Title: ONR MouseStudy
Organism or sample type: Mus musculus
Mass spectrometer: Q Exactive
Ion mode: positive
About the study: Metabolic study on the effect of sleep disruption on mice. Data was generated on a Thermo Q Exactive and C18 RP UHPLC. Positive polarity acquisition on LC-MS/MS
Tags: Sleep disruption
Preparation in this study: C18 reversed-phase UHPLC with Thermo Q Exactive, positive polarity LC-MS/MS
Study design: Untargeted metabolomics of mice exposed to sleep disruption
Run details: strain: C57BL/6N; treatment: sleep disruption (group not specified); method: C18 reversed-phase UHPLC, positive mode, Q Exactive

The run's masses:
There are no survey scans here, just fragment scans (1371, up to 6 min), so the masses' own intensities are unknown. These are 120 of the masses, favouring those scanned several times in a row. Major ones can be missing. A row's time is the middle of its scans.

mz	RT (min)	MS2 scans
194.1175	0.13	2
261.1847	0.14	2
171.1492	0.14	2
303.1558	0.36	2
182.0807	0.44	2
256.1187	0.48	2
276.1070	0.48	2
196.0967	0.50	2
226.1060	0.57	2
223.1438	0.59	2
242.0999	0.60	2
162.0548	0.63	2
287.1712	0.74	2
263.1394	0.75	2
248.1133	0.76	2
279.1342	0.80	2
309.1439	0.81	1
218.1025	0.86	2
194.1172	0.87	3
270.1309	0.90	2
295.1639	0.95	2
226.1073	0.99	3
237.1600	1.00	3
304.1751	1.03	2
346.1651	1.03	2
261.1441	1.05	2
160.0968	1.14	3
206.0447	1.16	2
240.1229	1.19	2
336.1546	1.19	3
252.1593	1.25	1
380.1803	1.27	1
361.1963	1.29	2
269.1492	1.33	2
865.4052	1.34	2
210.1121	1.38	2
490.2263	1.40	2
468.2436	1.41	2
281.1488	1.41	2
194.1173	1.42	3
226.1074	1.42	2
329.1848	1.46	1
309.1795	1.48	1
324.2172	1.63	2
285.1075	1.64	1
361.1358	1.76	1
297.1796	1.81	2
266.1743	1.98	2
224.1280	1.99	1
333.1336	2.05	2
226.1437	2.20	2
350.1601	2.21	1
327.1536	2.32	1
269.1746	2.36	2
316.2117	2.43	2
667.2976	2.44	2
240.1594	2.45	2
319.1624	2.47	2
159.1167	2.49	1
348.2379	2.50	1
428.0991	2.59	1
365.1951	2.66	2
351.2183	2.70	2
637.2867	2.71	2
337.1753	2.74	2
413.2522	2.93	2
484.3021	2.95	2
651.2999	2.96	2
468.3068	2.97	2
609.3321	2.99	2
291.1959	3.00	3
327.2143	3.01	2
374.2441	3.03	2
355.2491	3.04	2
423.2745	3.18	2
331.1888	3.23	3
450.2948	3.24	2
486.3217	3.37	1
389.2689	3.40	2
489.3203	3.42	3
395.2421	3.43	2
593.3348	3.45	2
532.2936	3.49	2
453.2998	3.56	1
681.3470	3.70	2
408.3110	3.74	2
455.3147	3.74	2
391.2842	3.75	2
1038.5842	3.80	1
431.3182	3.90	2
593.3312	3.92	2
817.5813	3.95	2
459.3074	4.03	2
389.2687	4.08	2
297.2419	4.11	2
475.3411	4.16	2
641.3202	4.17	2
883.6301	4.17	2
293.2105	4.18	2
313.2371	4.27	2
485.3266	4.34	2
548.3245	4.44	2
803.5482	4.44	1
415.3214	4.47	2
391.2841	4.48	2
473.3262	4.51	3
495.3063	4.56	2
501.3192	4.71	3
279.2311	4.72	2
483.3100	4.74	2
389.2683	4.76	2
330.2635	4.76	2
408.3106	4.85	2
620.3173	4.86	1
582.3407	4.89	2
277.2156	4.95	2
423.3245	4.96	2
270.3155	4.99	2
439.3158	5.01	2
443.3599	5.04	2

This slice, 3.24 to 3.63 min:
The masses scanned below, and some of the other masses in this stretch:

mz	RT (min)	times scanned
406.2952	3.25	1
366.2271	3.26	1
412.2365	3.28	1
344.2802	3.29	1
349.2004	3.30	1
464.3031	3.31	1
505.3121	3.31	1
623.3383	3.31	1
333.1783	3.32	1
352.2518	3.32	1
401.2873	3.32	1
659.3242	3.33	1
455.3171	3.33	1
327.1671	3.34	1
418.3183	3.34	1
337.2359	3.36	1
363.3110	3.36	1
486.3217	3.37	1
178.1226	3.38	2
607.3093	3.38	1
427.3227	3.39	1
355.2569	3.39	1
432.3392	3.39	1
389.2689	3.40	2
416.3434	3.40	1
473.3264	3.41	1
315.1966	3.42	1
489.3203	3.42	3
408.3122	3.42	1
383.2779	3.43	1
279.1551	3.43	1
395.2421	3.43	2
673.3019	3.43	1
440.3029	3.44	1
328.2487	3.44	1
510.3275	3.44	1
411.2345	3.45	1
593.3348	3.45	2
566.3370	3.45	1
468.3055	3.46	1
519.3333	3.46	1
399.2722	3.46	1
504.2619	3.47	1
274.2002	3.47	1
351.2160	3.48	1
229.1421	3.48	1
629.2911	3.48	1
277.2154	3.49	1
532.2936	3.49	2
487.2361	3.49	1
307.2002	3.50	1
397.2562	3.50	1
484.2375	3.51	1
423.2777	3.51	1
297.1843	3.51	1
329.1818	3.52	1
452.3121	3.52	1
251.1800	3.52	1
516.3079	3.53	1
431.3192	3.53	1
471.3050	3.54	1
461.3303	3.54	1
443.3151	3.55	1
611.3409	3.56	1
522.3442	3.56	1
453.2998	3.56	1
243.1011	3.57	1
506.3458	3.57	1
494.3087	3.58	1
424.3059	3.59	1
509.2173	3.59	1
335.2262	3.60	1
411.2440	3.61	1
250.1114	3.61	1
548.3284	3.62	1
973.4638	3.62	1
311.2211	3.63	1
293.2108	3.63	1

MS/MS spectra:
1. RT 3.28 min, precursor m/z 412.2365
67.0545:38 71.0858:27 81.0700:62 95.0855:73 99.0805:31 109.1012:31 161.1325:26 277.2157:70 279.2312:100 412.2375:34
Likely formula C18H34O7S ([M+NH4]+, ion C18H38NO7S+). Estimated probability 0.85.
Peaks: 67.0545 C5H7+; 71.0858 C5H11+; 81.0700 C6H9+; 95.0855 C7H11+; 99.0805 C6H11O+; 109.1012 C8H13+; 161.1325 C12H17+; 412.2375 C18H38NO7S+ (precursor)

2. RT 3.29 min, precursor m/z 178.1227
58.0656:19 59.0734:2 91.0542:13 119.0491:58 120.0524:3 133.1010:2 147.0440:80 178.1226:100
Likely formula C11H16NO ([M]+, ion C11H16NO+). Estimated probability 0.73.
Structure candidates for C11H16NO [M]+, most likely first: (2-formylphenyl)methyl-trimethylazanium, C[N+](C)(C)Cc1ccccc1C=O 31%; trimethyl(phenacyl)azanium, C[N+](C)(C)CC(=O)c1ccccc1 18%; (3-formylphenyl)methyl-trimethylazanium, C[N+](C)(C)Cc1cccc(C=O)c1 11%; something else 40%
Peaks: 58.0656 C3H8N+; 91.0542 C7H7+ (loss of C4H9NO); 119.0491 C8H7O+ (loss of C3H9N); 178.1226 C11H16NO+ (precursor)

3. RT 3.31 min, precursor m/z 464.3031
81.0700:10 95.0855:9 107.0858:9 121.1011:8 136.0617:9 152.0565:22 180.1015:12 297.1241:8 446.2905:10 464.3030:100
Tentative composition C26H42NO6+. This ion alone may not settle the call. Estimated probability 0.56.
Peaks: 81.0700 C6H9+; 95.0855 C7H11+; 107.0858 C8H11+; 180.1015 C10H14NO2+; 446.2905 C26H40NO5+ (loss of H2O); 464.3030 C26H42NO6+ (precursor)

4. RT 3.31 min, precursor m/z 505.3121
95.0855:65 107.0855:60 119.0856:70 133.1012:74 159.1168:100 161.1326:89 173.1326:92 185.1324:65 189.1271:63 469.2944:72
Tentative composition C29H45O7+. A better scan would help confirm this. Estimated probability 0.74.
Peaks: 95.0855 C7H11+; 107.0855 C8H11+; 119.0856 C9H11+; 159.1168 C12H15+; 161.1326 C12H17+; 173.1326 C13H17+; 185.1324 C14H17+; 189.1271 C13H17O+; 469.2944 C29H41O5+ (loss of 2 H2O)

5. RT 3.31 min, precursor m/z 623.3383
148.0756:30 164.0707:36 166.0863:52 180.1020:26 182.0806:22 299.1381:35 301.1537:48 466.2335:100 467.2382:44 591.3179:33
No annotation.

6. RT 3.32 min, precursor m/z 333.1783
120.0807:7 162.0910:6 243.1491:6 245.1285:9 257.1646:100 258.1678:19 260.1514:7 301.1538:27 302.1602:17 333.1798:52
Tentative composition C18H25N2O4+. A better scan would help confirm this. Estimated probability 0.60.
Peaks: 120.0807 C8H10N+; 162.0910 C10H12NO+; 243.1491 C15H19N2O+ (loss of C3H6O3); 245.1285 C14H17N2O2+ (loss of C4H8O2); 257.1646 C16H21N2O+ (loss of C2H4O3); 301.1538 C17H21N2O3+ (loss of CH4O); 333.1798 C18H25N2O4+ (precursor)

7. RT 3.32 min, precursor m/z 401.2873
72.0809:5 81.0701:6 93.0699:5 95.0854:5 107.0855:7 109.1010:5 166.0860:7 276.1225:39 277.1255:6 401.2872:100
By mass alone: 109.1010 C8H13+, 107.0855 C8H11+, 95.0854 C7H11+, 93.0699 C7H9+, 81.0701 C6H9+, 72.0809 C4H10N+.

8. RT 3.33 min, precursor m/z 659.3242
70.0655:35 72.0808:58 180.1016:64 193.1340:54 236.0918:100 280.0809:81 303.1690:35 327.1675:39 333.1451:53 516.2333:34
Tentative composition C33H47N4O10+. Estimated probability 0.50.
Peaks: 70.0655 C4H8N+; 72.0808 C4H10N+; 180.1016 C10H14NO2+; 193.1340 C11H17N2O+; 236.0918 C12H14NO4+; 280.0809 C13H14NO6+; 303.1690 C17H23N2O3+; 333.1451 C17H21N2O5+; 516.2333 C26H34N3O8+

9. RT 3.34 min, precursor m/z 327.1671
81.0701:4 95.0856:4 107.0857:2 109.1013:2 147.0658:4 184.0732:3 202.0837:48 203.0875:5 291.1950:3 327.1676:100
By mass alone: 95.0856 C7H11+, 81.0701 C6H9+.

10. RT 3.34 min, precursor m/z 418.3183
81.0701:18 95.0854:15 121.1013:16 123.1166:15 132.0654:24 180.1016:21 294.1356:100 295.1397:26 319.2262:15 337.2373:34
By mass alone: 132.0654 C5H10NO3+, 123.1166 C9H15+, 95.0854 C7H11+, 81.0701 C6H9+.

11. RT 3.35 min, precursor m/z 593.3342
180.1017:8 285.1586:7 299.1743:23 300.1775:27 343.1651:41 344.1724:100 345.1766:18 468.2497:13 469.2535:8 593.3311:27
Likely formula C33H44N4O6 ([M+H]+, ion C33H45N4O6+). Estimated probability 0.71. Likely class: Tetrapyrroles and derivatives.
Structure candidates for C33H44N4O6 [M+H]+, most likely first: CCC1=C(C)C(Cc2[nH]c(C=C3N=C(CC4NC(=O)C(C)C4CC)C(C)=C3CCC(=O)O)c(CCC(=O)O)c2C)NC1=O (in silico) 16%; something else 84%
Peaks: 180.1017 C10H14NO2+; 285.1586 C17H21N2O2+; 299.1743 C18H23N2O2+; 300.1775 C13H24N4O4+•; 343.1651 C19H23N2O4+; 344.1724 C19H24N2O4+•; 468.2497 C26H34N3O5+; 593.3311 C33H45N4O6+ (precursor)

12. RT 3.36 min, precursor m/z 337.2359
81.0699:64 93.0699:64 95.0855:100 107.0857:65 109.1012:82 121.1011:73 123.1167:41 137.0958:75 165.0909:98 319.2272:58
By mass alone: 123.1167 C9H15+, 109.1012 C8H13+, 107.0857 C8H11+, 95.0855 C7H11+, 93.0699 C7H9+, 81.0699 C6H9+.

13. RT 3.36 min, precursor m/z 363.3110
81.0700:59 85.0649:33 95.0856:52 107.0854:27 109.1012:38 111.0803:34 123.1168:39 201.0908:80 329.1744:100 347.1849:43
By mass alone: 123.1168 C9H15+, 109.1012 C8H13+, 107.0854 C8H11+, 95.0856 C7H11+, 81.0700 C6H9+.

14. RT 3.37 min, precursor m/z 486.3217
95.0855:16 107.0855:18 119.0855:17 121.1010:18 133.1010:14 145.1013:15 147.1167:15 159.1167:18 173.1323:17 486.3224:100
Tentative composition C29H44NO5+. A better scan would help confirm this. Estimated probability 0.76.
Peaks: 95.0855 C7H11+; 107.0855 C8H11+; 119.0855 C9H11+; 145.1013 C11H13+; 147.1167 C11H15+; 159.1167 C12H15+; 173.1323 C13H17+; 486.3224 C29H44NO5+ (precursor)

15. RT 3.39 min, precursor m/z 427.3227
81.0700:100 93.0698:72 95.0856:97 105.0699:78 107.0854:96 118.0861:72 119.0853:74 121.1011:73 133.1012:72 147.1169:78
By mass alone: 147.1169 C11H15+, 119.0853 C9H11+, 118.0861 C5H12NO2+, 107.0854 C8H11+, 105.0699 C8H9+, 95.0856 C7H11+, 93.0698 C7H9+, 81.0700 C6H9+.

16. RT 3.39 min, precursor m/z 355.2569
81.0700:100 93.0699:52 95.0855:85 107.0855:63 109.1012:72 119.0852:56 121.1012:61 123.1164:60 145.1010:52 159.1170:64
By mass alone: 145.1010 C11H13+, 123.1164 C9H15+, 119.0852 C9H11+, 109.1012 C8H13+, 107.0855 C8H11+, 95.0855 C7H11+, 93.0699 C7H9+, 81.0700 C6H9+. Tentative formulas, best first: C19H35N2O4+ 0.13.

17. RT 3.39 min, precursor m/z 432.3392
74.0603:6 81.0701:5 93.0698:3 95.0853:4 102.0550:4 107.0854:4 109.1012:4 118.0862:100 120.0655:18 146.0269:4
By mass alone: 120.0655 C4H10NO3+, 118.0862 C5H12NO2+, 74.0603 C3H8NO+.

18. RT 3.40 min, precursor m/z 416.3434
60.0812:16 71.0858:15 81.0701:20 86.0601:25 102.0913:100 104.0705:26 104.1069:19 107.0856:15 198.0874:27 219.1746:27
By mass alone: 107.0856 C8H11+, 104.1069 C5H14NO+, 104.0705 C4H10NO2+, 86.0601 C4H8NO+, 81.0701 C6H9+, 71.0858 C5H11+, 60.0812 C3H10N+. Possible markers: 104.1069 (choline).

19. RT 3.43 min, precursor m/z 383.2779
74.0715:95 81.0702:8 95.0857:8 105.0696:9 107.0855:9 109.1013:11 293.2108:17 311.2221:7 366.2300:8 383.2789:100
Tentative composition C22H39O5+. A better scan would help confirm this.

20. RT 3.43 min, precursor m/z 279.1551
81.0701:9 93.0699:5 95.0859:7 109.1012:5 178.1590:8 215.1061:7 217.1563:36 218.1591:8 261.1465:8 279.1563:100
By mass alone: 109.1012 C8H13+, 95.0859 C7H11+, 93.0699 C7H9+, 81.0701 C6H9+.

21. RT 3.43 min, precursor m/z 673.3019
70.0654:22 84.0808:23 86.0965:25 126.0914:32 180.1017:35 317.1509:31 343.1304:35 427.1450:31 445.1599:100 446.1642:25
By mass alone: 86.0965 C5H12N+, 84.0808 C5H10N+, 70.0654 C4H8N+. Possible markers: 86.0965 (leucine or isoleucine immonium), 84.0808 (lysine or pipecolate immonium), 70.0654 (proline immonium).

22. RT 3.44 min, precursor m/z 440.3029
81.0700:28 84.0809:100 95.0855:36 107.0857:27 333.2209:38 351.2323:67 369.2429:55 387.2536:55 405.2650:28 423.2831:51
Tentative composition C24H42NO6+. A better scan would help confirm this. Estimated probability 0.66.
Peaks: 81.0700 C6H9+; 95.0855 C7H11+; 107.0857 C8H11+; 351.2323 C24H31O2+; 369.2429 C24H33O3+; 387.2536 C24H35O4+ (loss of 2 H2O + NH3); 405.2650 C24H37O5+ (loss of H2O + NH3)

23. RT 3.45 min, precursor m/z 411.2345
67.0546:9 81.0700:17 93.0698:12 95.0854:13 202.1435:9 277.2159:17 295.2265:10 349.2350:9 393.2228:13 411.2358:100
Losses from the precursor: H2O to 393.2228. By mass alone: 95.0854 C7H11+, 93.0698 C7H9+, 81.0700 C6H9+, 67.0546 C5H7+.

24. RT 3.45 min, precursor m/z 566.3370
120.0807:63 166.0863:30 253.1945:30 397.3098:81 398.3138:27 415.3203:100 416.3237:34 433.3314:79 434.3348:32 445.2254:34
Tentative composition C27H52NO9S+.

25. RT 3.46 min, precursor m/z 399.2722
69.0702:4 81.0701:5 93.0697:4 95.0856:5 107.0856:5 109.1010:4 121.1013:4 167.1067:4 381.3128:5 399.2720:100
By mass alone: 109.1010 C8H13+, 107.0856 C8H11+, 95.0856 C7H11+, 93.0697 C7H9+, 81.0701 C6H9+, 69.0702 C5H9+.

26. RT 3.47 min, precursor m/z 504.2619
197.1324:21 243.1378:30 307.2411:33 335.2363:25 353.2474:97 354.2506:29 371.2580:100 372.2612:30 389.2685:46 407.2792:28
Likely formula C24H38O8S ([M+NH4]+, ion C24H42NO8S+).

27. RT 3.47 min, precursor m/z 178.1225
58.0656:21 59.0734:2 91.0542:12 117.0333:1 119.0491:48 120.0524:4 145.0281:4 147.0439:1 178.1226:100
Ion formula C11H16NO+; adduct and structure open. Estimated probability 1.00. Likely class: Benzene and substituted derivatives.
Structure candidates for C11H16NO [M]+, most likely first: (3-formylphenyl)methyl-trimethylazanium, C[N+](C)(C)Cc1cccc(C=O)c1 34%; (2-formylphenyl)methyl-trimethylazanium, C[N+](C)(C)Cc1ccccc1C=O 27%; trimethyl(phenacyl)azanium, C[N+](C)(C)CC(=O)c1ccccc1 16%; (4-formylphenyl)methyl-trimethylazanium, C[N+](C)(C)Cc1ccc(C=O)cc1 4%; something else 19%
Peaks: 58.0656 C3H8N+; 91.0542 C7H7+ (loss of C4H9NO); 119.0491 C8H7O+ (loss of C3H9N); 178.1226 C11H16NO+ (precursor)

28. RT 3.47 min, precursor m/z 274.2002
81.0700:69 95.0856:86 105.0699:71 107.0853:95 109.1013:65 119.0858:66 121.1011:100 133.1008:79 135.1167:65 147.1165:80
Tentative composition C14H28NO4+. Estimated probability 0.78.
Peaks: 81.0700 C6H9+; 95.0856 C7H11+; 105.0699 C8H9+; 107.0853 C8H11+; 109.1013 C8H13+; 119.0858 C9H11+; 135.1167 C10H15+; 147.1165 C11H15+

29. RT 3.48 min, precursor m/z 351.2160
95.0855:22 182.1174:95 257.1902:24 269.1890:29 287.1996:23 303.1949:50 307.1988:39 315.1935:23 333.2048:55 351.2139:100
Losses from the precursor: H2O to 333.2048, CH2O2 + H2O to 287.1996. By mass alone: 95.0855 C7H11+.

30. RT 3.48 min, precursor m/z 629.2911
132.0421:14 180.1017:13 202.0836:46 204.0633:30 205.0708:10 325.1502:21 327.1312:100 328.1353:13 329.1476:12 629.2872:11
Tentative composition C33H42N4NaO7+. Estimated probability 0.80. Likely class: Tetrapyrroles and derivatives.
Peaks: 132.0421 C6H7NNaO+; 180.1017 C10H14NO2+; 202.0836 C10H13NNaO2+; 204.0633 C9H11NNaO3+; 629.2872 C33H42N4NaO7+ (precursor)

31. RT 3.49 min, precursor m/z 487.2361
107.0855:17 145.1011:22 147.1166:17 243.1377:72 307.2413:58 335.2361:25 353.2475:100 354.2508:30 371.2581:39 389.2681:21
Appears at about the same time as scan 26, and together they fit one molecule, C24H38O8S, as [M+NH4]+ there and [M+H]+ here. So this ion is probably C24H39O8S+.
Peaks: 107.0855 C8H11+; 145.1011 C11H13+; 147.1166 C11H15+; 243.1377 C16H19O2+; 307.2413 C23H31+; 389.2681 C24H37O4+ (loss of H2O4S)

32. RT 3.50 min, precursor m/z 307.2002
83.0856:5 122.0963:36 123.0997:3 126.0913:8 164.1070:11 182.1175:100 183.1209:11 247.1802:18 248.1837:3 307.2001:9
Tentative composition C17H27N2O3+. Estimated probability 0.51.
Peaks: 83.0856 C6H11+; 122.0963 C8H12N+; 126.0913 C7H12NO+; 164.1070 C10H14NO+; 182.1175 C10H16NO2+; 247.1802 C15H23N2O+ (loss of C2H4O2); 307.2001 C17H27N2O3+ (precursor)

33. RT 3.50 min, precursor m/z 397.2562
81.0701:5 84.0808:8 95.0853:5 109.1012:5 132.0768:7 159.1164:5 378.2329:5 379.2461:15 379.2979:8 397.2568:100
Losses from the precursor: H2O to 379.2461. By mass alone: 159.1164 C12H15+, 109.1012 C8H13+, 95.0853 C7H11+, 84.0808 C5H10N+, 81.0701 C6H9+. Possible markers: 84.0808 (lysine or pipecolate immonium).

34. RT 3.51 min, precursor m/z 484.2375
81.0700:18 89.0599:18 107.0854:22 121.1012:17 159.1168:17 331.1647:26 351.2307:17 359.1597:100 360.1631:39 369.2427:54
By mass alone: 159.1168 C12H15+, 107.0854 C8H11+, 89.0599 C4H9O2+, 81.0700 C6H9+. Possible markers: 89.0599 (polyethylene glycol unit).

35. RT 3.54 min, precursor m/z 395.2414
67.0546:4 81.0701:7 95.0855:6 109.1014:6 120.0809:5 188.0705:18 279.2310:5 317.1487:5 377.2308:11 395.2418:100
Losses from the precursor: H2O to 377.2308. By mass alone: 120.0809 C8H10N+, 109.1014 C8H13+, 95.0855 C7H11+, 81.0701 C6H9+, 67.0546 C5H7+. Possible markers: 120.0809 (phenylalanine immonium).

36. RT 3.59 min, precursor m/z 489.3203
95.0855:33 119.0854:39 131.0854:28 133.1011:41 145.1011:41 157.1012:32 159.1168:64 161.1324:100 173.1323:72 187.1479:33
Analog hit: Arjungenin | CC1(C)CCC2(C(=O)O)CCC3(C)C(=CCC4C5(C)CC(O)C(O)C(C)(CO)C5CCC43C)C2C1O | [M+H-H2O]+ | delta +1.9793 | +O -CH2. That gives C29H45O6+. The formula is firmer than the structure.
Peaks: 95.0855 C7H11+; 119.0854 C9H11+; 131.0854 C10H11+; 145.1011 C11H13+; 157.1012 C12H13+; 159.1168 C12H15+; 161.1324 C12H17+; 173.1323 C13H17+; 187.1479 C14H19+

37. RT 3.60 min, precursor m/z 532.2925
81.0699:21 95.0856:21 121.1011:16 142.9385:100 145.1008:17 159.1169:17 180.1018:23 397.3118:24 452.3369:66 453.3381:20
Losses from the precursor: SO3 to 452.3369. By mass alone: 159.1169 C12H15+, 145.1008 C11H13+, 95.0856 C7H11+, 81.0699 C6H9+.

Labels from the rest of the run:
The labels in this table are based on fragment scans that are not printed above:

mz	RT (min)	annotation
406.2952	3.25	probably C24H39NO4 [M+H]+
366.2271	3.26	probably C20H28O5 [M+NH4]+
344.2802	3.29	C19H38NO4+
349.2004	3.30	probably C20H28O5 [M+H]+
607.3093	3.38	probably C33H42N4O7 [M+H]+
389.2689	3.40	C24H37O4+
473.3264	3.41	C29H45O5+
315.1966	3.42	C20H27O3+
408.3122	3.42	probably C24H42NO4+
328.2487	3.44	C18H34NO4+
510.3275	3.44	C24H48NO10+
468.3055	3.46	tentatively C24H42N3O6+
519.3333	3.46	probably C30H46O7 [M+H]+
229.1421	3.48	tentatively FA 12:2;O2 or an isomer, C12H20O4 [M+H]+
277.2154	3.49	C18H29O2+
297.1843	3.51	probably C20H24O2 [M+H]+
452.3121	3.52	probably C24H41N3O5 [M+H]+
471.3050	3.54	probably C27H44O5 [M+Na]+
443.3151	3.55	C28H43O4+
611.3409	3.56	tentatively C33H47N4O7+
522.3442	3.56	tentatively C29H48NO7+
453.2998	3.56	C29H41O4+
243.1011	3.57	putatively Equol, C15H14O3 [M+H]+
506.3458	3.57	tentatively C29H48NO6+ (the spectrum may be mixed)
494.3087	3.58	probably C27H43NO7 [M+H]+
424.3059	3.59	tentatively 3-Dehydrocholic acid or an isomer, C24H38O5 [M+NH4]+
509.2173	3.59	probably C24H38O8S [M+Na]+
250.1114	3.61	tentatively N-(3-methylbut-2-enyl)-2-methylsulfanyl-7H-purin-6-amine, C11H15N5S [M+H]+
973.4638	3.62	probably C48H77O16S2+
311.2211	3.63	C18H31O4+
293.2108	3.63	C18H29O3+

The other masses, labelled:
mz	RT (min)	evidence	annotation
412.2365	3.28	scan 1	probably C18H34O7S [M+NH4]+
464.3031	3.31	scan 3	tentatively C26H42NO6+
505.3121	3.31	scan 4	tentatively C29H45O7+
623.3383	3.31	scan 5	unlabelled
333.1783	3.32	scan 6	tentatively C18H25N2O4+
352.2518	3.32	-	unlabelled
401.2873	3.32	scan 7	unlabelled
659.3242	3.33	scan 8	tentatively C33H47N4O10+
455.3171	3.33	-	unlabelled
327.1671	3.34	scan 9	unlabelled
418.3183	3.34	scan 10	unlabelled
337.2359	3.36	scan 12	unlabelled
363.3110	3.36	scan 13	unlabelled
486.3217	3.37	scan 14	tentatively C29H44NO5+
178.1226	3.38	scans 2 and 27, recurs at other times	probably C11H16NO [M]+ (perhaps background, or a peak's tail)
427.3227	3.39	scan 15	unlabelled
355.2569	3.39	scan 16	unlabelled
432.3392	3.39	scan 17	unlabelled
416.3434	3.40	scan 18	unlabelled
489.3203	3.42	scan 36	C29H45O6+
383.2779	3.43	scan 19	tentatively C22H39O5+
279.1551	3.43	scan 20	unlabelled
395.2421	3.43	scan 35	unlabelled
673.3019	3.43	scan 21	unlabelled
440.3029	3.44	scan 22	tentatively C24H42NO6+
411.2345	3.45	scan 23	unlabelled
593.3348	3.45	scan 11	probably C33H44N4O6 [M+H]+
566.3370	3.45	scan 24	tentatively C27H52NO9S+
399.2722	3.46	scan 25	unlabelled
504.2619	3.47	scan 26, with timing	probably [M+NH4]+ of the molecule that gives 487.2361 (C24H38O8S)
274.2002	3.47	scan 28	tentatively C14H28NO4+
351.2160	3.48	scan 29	unlabelled
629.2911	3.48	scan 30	tentatively C33H42N4NaO7+
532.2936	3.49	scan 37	unlabelled
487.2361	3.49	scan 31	probably C24H38O8S [M+H]+
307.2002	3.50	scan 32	tentatively C17H27N2O3+
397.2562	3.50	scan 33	unlabelled
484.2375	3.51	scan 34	unlabelled
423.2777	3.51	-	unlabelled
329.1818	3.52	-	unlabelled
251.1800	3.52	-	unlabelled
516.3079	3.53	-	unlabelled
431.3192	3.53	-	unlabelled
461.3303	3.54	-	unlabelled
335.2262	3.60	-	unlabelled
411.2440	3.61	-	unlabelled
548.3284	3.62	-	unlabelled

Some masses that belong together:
- At 3.49 min, 2 masses probably come from one molecule, C24H38O8S: 487.2361 [M+H]+ and 504.2619 [M+NH4]+.